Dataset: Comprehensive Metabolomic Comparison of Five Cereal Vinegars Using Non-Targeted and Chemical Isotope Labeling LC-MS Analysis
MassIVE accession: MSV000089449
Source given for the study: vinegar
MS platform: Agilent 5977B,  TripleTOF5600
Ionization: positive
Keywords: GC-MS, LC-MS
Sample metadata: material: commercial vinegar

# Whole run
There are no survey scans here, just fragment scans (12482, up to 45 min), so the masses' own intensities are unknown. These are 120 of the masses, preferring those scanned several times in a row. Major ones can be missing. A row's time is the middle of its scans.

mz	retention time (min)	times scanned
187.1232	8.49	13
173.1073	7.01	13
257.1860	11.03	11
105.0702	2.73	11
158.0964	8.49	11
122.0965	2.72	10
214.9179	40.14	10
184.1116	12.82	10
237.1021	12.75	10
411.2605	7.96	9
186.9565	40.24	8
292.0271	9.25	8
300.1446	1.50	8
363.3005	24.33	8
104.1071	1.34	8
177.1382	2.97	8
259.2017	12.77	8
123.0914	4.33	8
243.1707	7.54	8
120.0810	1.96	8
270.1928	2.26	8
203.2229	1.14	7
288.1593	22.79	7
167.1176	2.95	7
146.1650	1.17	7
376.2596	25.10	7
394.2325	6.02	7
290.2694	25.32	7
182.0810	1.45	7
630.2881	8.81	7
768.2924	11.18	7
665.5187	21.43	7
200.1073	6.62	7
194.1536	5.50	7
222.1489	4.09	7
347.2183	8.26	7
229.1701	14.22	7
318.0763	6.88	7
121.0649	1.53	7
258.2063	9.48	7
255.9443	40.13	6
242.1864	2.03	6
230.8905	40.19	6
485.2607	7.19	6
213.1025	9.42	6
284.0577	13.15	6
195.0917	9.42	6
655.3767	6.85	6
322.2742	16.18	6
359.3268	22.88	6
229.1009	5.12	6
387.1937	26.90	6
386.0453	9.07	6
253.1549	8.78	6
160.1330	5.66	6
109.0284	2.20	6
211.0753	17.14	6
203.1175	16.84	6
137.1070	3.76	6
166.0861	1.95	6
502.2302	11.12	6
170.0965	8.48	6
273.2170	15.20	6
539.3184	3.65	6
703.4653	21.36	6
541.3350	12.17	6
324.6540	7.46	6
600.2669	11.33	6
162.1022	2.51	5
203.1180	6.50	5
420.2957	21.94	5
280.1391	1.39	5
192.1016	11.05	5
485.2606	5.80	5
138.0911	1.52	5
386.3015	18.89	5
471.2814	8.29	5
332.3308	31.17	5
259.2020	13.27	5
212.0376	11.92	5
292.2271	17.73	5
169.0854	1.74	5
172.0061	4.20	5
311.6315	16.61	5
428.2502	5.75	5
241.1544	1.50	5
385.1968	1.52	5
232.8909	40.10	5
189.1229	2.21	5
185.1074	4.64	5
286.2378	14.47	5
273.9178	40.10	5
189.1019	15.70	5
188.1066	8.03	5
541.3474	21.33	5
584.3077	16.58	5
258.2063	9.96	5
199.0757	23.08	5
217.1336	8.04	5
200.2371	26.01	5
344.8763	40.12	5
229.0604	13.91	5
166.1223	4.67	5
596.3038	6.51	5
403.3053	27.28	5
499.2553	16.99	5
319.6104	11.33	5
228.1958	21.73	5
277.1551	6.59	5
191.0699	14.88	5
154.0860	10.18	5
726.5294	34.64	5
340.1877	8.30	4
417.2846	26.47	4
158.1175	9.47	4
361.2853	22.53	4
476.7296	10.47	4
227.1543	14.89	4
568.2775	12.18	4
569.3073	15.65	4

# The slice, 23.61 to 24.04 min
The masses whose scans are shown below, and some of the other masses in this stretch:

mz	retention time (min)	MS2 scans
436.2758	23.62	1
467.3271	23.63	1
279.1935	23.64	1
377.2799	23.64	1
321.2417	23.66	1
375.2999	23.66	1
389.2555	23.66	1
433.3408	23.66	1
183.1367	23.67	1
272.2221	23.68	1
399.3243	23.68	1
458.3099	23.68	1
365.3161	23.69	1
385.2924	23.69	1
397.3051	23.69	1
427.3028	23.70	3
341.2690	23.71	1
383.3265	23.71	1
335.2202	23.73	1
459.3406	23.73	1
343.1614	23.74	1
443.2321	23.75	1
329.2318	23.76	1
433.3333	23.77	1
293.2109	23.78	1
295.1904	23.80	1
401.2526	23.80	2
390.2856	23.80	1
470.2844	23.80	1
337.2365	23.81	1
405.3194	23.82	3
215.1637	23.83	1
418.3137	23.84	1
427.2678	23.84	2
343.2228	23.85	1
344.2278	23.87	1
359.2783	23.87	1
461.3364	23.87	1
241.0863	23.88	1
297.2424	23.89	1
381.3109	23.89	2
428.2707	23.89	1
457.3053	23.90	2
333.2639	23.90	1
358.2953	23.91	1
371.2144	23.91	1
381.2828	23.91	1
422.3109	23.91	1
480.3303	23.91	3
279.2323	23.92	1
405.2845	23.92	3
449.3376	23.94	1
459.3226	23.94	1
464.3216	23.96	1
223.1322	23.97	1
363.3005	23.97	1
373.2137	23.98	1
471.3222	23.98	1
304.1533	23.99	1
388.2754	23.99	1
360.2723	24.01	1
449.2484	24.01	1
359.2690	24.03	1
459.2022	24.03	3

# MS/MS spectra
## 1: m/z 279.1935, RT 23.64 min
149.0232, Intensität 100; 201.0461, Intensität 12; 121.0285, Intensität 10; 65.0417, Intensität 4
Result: Ranked ion formulas (unconfirmed): C17H27O3+ 0.39. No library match.

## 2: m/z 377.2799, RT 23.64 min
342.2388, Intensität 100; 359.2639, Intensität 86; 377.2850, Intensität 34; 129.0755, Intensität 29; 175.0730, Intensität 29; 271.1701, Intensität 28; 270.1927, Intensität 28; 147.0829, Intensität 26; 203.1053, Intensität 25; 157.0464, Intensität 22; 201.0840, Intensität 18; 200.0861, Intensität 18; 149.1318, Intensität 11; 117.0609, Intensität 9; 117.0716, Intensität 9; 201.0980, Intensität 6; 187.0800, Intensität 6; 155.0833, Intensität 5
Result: Best ion formula, uncertain: C22H37N2O3+.

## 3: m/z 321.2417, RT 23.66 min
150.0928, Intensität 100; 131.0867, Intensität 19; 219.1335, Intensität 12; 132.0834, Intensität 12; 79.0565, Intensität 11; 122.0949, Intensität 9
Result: Small ions: 131.0867 C10H11+. Formula: undetermined. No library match.

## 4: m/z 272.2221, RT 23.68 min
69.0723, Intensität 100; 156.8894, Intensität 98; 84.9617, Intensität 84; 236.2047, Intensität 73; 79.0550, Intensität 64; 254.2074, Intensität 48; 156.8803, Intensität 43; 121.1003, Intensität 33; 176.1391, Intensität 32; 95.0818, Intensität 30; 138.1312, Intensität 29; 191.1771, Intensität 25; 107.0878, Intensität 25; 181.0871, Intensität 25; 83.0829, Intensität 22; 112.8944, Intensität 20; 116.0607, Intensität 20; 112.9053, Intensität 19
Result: Best ion formula, uncertain: C15H30NO3+. Some main peaks are unassigned, so the spectrum may be mixed.

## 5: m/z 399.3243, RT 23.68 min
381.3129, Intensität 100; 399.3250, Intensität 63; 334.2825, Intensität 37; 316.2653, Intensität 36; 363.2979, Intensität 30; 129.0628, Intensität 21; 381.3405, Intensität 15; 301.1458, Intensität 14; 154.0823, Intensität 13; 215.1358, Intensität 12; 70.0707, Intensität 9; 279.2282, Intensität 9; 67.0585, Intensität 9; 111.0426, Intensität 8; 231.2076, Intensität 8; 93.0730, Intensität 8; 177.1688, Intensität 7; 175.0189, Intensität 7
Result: Best ion formula, uncertain: C27H43O2+. This spectrum alone may not be enough to confirm it.

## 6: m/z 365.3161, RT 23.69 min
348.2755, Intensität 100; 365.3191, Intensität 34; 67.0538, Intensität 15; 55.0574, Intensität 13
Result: Ion formula C22H41N2O2+; adduct and structure open. This ion alone may not settle the call.

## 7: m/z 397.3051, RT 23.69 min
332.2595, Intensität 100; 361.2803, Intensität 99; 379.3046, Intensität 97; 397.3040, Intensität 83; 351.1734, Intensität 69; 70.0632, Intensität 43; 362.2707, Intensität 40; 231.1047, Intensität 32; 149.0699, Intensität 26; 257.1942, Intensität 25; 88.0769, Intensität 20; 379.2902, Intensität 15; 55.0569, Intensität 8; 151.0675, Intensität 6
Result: Best ion formula, uncertain: C22H41N2O4+. This spectrum alone may not be enough to confirm it.

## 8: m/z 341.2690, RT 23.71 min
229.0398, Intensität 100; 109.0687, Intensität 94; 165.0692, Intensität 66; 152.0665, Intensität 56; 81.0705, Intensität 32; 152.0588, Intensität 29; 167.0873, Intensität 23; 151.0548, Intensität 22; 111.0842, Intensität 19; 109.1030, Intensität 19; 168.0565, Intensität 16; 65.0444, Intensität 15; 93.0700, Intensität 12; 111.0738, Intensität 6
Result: Small ions: 93.0700 C7H9+, 81.0705 C6H9+. Formula: undetermined. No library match.

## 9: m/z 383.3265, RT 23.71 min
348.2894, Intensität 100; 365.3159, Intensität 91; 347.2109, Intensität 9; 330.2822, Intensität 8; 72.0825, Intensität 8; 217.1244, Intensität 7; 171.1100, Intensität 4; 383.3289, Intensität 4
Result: Ion C22H43N2O3+, likely [M+H]+ of C22H42N2O3; structure open.
Assigned peaks:
  m/z 330.2822 C22H36NO+ (loss of 2 H2O + NH3)
  m/z 348.2894 C22H38NO2+ (loss of H2O + NH3)
  m/z 365.3159 C22H41N2O2+ (loss of H2O)
  m/z 383.3289 C22H43N2O3+ precursor

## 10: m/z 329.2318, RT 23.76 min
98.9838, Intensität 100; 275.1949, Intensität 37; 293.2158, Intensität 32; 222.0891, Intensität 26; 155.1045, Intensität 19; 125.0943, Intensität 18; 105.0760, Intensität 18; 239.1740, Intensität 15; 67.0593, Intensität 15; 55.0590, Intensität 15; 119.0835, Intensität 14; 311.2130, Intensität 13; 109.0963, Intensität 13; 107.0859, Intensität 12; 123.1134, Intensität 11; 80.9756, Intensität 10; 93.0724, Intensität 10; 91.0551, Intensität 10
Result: Best ion formula, uncertain: C18H33O5+. This scan alone may not settle the call. Some main peaks are unassigned, so the spectrum may be mixed.

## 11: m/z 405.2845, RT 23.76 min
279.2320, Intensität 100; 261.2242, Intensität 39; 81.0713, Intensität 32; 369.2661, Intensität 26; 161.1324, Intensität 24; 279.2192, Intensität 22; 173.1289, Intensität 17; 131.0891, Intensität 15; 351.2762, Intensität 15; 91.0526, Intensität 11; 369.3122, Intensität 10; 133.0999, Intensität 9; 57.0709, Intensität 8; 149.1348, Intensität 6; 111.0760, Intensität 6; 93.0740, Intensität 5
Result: Neutral losses: 2 H2O to 369.2661. Small ions: 161.1324 C12H17+, 57.0709 C4H9+. Formula: undetermined. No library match.

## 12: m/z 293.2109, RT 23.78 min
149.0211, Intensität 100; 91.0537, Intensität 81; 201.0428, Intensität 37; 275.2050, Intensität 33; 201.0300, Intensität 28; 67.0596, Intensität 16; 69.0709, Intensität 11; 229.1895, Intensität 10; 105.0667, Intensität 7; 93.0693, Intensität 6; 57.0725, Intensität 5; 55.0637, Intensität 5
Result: Best ion formula, uncertain: C18H29O3+.

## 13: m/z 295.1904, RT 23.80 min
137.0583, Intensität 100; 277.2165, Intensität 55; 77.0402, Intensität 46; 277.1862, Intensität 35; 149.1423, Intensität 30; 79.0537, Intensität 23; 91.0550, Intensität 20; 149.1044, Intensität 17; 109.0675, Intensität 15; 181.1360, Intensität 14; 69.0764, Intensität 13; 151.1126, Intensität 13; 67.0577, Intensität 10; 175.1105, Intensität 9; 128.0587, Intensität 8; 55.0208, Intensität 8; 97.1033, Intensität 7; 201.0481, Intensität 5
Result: Ion C17H27O4+, likely [M+H]+ of C17H26O4; structure open. Some main peaks are unassigned, so the spectrum may be mixed.

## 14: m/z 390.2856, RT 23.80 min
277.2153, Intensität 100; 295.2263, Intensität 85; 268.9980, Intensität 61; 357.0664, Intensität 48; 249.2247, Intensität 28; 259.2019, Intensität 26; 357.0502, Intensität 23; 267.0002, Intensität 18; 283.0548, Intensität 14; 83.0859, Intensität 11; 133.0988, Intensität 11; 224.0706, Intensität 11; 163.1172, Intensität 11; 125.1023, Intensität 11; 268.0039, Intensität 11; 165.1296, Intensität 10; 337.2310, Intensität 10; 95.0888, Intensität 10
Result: Ion C20H40NO6+, likely [M+NH4]+ of C20H36O6; structure open. Some main peaks are unassigned, so the spectrum may be mixed.

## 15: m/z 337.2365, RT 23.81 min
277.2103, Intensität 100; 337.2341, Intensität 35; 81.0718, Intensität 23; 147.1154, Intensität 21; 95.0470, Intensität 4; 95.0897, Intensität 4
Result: Best ion formula, uncertain: C20H33O4+. Some main peaks are unassigned, so the spectrum may be mixed.

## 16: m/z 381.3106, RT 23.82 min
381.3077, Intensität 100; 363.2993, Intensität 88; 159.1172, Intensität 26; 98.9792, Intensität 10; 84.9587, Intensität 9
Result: Best ion formula, uncertain: C22H41N2O3+.
Assigned peaks:
  m/z 159.1172 C12H15+
  m/z 363.2993 C22H39N2O2+ (loss of H2O)

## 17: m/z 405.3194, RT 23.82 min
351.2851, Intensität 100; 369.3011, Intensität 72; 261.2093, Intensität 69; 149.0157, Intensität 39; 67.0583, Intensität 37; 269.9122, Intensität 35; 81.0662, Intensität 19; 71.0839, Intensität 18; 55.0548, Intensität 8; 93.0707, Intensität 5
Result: Best ion formula, uncertain: C22H45O6+. This ion alone may not settle the call. Some main peaks are unassigned, so the spectrum may be mixed.

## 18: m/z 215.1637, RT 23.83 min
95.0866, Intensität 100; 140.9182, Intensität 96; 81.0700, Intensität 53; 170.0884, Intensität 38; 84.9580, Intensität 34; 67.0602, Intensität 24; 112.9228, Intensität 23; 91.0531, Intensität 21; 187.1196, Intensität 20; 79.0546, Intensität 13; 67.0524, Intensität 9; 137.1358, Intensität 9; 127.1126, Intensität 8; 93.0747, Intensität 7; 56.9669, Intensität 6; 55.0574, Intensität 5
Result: Best ion formula, uncertain: C12H23O3+.

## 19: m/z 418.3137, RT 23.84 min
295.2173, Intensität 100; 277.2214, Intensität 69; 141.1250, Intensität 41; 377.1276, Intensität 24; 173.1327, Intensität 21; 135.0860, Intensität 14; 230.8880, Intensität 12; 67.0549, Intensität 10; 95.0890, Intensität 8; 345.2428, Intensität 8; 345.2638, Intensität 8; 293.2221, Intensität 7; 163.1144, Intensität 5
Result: Small ions: 173.1327 C13H17+, 67.0549 C5H7+. Formula: undetermined. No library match.

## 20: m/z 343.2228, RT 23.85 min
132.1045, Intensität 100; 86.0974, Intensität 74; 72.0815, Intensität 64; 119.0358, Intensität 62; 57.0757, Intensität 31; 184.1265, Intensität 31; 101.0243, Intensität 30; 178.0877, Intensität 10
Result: Ion C17H31N2O5+, likely [M+H]+ of C17H30N2O5; structure open. Likely class: Carboxylic acids and derivatives. This scan alone may not settle the call.
Assigned peaks:
  m/z 72.0815 C4H10N+
  m/z 86.0974 C5H12N+
  m/z 101.0243 C4H5O3+
  m/z 119.0358 C7H5NO+•
  m/z 178.0877 C10H12NO2+
  m/z 184.1265 C14H16+•

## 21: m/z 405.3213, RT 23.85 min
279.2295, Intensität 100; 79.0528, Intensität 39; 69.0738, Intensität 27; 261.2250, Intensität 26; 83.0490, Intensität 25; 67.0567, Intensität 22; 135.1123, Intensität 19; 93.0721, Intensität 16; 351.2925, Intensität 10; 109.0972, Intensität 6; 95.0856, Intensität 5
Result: Best ion formula, uncertain: C22H45O6+.

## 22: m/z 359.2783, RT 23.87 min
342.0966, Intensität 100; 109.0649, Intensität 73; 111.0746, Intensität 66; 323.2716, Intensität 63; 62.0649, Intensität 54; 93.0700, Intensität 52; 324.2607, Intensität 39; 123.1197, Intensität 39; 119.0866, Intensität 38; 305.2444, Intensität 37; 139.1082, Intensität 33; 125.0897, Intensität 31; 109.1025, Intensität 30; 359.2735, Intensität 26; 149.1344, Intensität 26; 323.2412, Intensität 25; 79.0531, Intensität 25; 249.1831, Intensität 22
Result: Best ion formula, uncertain: C20H39O5+.

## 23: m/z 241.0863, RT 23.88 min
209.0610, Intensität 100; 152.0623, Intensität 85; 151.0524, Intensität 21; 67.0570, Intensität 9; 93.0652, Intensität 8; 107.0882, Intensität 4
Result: Ion C15H13O3+, likely [M+H]+ of C15H12O3; structure open.
Assigned peaks:
  m/z 152.0623 C12H8+•
  m/z 209.0610 C14H9O2+ (loss of CH4O)

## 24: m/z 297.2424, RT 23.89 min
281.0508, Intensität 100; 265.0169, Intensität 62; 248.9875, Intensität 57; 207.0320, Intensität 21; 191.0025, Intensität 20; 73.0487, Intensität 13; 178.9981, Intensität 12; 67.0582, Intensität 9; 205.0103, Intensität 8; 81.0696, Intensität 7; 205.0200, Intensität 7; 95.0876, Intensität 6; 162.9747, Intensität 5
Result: Reads as siloxane background ion.

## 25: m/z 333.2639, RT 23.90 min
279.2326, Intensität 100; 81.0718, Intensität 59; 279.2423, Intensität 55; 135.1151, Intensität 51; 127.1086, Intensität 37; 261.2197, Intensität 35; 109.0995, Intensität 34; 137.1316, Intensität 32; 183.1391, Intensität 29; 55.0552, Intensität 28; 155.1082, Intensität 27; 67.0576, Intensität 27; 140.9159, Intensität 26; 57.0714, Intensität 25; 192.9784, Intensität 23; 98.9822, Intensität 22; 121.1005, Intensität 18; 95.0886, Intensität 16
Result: Ion C18H37O5+, likely [M+H]+ of C18H36O5; structure open.

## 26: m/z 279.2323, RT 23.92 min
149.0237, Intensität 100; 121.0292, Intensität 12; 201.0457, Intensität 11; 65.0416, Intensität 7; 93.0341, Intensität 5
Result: Ion formula C18H31O2+; adduct and structure open. Possibly formed in the source. Some main peaks are unassigned, so the spectrum may be mixed.

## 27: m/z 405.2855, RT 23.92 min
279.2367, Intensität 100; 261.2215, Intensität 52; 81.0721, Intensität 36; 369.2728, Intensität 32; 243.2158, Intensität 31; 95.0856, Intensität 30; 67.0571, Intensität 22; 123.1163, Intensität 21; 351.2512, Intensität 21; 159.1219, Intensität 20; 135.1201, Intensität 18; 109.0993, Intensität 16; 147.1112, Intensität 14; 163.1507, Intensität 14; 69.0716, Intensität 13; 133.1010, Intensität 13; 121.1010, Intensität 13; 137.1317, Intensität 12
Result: Small ions: 133.1010 C10H13+, 121.1010 C9H13+, 95.0856 C7H11+. Formula: undetermined. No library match.

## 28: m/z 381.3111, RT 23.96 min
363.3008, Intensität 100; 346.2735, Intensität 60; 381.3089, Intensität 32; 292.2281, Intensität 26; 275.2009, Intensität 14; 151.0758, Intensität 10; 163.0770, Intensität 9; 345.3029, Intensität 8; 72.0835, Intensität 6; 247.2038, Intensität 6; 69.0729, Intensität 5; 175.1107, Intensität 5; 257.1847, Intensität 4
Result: Ion formula C22H41N2O3+; adduct and structure open.
Assigned peaks:
  m/z 151.0758 C9H11O2+
  m/z 163.0770 C10H11O2+
  m/z 247.2038 C12H27N2O3+
  m/z 292.2281 C18H30NO2+ (loss of C4H11NO)
  m/z 346.2735 C22H36NO2+ (loss of H2O + NH3)
  m/z 363.3008 C22H39N2O2+ (loss of H2O)
  m/z 381.3089 C22H41N2O3+ precursor

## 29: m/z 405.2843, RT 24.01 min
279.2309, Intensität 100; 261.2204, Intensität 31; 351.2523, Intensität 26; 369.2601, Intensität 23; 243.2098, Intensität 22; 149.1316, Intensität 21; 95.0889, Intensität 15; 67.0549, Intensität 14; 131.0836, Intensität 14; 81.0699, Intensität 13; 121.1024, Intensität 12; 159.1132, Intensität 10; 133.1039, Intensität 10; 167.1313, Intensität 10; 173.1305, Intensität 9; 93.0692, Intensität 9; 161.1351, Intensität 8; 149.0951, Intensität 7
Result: Neutral losses: 3 H2O to 351.2523. Small ions: 121.1024 C9H13+, 81.0699 C6H9+, 67.0549 C5H7+. Formula: undetermined. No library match.

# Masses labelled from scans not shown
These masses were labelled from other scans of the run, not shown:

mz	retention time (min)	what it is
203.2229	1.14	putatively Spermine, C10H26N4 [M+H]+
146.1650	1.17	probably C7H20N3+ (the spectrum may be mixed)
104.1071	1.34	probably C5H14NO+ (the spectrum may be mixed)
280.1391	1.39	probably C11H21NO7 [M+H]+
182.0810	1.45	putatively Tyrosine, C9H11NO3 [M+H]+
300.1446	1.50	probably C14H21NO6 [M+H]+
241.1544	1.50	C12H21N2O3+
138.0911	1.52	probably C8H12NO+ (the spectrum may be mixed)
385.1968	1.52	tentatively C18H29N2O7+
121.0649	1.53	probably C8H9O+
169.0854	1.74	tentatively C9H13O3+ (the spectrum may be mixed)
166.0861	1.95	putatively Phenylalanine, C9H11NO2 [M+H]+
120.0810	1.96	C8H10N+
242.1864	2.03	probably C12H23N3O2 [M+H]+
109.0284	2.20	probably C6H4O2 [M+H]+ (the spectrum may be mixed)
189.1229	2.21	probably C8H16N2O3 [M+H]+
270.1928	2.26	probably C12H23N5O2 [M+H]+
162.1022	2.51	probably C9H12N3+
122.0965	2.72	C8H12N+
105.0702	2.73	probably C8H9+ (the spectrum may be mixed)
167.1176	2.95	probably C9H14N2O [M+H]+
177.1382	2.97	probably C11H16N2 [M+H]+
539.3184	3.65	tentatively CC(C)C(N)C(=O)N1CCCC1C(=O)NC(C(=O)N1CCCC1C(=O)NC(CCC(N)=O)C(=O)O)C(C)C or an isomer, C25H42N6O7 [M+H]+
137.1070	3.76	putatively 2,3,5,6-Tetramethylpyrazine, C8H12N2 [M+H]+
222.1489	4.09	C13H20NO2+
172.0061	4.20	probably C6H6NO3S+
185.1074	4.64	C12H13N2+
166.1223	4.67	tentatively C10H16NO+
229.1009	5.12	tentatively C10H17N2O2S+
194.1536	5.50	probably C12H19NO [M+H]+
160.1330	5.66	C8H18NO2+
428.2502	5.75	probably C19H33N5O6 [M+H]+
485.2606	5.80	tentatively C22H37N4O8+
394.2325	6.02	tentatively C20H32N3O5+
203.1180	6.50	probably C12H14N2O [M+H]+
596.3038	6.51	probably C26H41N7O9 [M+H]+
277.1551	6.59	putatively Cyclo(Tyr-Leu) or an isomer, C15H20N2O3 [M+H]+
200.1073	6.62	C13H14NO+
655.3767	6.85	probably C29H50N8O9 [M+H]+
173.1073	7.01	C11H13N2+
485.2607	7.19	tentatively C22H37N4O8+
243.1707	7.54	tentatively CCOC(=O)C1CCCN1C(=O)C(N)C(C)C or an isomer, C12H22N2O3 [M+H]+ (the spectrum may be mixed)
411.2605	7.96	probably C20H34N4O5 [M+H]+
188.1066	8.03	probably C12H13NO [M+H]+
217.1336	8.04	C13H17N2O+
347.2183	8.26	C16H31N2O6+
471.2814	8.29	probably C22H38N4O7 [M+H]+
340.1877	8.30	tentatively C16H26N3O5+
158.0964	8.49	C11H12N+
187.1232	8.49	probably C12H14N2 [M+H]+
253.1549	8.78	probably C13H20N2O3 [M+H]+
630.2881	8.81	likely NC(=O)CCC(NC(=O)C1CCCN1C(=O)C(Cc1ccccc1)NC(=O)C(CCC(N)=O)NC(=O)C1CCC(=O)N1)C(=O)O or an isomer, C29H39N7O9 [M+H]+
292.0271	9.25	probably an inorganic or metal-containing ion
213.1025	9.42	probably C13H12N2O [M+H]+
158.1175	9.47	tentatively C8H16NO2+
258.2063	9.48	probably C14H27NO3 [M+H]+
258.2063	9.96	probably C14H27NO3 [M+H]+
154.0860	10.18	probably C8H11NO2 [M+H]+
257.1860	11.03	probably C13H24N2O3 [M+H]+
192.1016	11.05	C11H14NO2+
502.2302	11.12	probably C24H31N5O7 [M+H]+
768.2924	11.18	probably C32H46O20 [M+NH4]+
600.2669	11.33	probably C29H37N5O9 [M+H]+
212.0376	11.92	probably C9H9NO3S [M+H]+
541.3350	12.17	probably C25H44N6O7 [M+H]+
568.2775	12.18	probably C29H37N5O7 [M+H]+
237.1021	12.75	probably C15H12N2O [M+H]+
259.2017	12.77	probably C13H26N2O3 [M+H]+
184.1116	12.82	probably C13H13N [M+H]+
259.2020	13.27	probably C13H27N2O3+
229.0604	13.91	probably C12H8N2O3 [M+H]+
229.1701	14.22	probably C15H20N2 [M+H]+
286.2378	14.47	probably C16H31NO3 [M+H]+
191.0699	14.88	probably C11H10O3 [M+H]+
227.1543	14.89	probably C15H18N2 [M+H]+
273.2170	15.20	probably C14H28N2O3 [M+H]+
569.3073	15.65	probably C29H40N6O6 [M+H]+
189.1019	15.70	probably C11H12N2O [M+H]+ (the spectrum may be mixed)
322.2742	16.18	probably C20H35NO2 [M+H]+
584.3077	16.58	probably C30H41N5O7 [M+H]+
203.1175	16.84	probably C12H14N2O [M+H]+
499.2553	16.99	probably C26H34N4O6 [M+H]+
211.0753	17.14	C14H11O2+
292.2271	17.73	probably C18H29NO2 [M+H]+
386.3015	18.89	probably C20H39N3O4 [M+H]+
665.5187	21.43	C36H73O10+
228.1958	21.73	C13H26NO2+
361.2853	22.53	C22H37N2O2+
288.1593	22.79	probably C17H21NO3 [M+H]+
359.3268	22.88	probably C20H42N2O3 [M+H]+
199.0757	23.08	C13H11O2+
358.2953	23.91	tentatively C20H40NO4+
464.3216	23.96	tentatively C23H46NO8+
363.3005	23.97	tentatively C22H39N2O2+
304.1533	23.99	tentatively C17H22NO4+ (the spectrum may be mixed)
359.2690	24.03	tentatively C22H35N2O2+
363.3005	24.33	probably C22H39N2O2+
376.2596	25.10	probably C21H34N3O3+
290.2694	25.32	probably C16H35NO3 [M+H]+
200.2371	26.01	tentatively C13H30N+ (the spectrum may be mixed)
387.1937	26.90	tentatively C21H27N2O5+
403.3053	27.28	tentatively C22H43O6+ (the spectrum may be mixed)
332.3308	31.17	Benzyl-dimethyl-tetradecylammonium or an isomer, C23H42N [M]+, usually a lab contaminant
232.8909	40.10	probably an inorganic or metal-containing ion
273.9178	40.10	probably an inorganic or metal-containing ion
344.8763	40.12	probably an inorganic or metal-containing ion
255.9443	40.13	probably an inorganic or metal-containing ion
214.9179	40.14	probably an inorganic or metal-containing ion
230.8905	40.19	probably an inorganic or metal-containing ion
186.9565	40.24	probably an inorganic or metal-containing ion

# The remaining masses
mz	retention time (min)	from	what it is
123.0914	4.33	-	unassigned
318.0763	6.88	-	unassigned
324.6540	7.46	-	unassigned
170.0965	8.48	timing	probably [M+H-NH3]+ of the molecule that gives 187.1232 (C12H14N2)
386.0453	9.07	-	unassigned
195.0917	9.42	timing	probably [M+H-H2O]+ of the molecule that gives 213.1025 (C13H12N2O)
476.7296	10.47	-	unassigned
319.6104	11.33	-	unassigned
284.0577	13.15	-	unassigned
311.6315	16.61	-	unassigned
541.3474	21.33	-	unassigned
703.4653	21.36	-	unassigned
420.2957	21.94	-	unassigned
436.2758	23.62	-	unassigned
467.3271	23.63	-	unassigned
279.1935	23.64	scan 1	unassigned
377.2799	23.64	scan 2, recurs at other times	tentatively C22H37N2O3+ (perhaps background, or a peak's tail)
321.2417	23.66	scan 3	unassigned
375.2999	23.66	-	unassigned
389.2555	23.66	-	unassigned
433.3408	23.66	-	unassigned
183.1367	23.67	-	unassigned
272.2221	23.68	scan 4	tentatively C15H30NO3+ (the spectrum may be mixed)
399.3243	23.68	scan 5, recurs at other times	tentatively C27H43O2+ (perhaps background, or a peak's tail)
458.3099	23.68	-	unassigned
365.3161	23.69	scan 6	probably C22H41N2O2+
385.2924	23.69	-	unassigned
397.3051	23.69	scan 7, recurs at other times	tentatively C22H41N2O4+ (perhaps background, or a peak's tail)
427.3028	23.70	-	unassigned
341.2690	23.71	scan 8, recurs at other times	unassigned (perhaps background, or a peak's tail)
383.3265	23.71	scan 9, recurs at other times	probably C22H42N2O3 [M+H]+ (perhaps background, or a peak's tail)
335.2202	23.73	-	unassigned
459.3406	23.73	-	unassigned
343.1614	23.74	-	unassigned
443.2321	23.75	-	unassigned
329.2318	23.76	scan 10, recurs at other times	tentatively C18H33O5+ (the spectrum may be mixed) (perhaps background, or a peak's tail)
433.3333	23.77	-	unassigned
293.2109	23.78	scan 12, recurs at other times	tentatively C18H29O3+ (perhaps background, or a peak's tail)
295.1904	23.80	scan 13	probably C17H26O4 [M+H]+ (the spectrum may be mixed)
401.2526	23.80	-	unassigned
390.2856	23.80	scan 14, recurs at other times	probably C20H36O6 [M+NH4]+ (the spectrum may be mixed) (perhaps background, or a peak's tail)
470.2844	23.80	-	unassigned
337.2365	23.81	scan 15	tentatively C20H33O4+ (the spectrum may be mixed)
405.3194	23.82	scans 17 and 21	tentatively C22H45O6+ (the spectrum may be mixed)
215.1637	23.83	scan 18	tentatively C12H23O3+
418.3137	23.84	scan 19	unassigned
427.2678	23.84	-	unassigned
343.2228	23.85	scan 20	probably C17H30N2O5 [M+H]+
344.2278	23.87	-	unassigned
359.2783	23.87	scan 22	tentatively C20H39O5+
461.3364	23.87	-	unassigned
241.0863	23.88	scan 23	probably C15H12O3 [M+H]+
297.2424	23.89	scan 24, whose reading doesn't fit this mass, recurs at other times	unassigned (perhaps background, or a peak's tail)
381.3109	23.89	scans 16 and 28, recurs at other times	tentatively C22H41N2O3+ (perhaps background, or a peak's tail)
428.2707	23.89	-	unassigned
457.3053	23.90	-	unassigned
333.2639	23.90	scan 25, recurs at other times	probably C18H36O5 [M+H]+ (perhaps background, or a peak's tail)
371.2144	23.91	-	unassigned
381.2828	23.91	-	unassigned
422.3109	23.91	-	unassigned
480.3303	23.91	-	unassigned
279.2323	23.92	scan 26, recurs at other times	probably C18H31O2+ (the spectrum may be mixed) (perhaps background, or a peak's tail)
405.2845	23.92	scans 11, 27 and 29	unassigned
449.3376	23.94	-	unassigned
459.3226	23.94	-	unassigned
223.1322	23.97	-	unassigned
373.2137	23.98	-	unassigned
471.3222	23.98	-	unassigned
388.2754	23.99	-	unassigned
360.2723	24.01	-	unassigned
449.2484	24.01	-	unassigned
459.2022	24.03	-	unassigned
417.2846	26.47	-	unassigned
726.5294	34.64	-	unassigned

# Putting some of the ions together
- At 8.49 min, 2 masses probably come from one molecule, C12H14N2: 187.1232 [M+H]+ and 170.0965 [M+H-NH3]+.
- At 9.42 min, 2 masses probably come from one molecule, C13H12N2O: 213.1025 [M+H]+ and 195.0917 [M+H-H2O]+.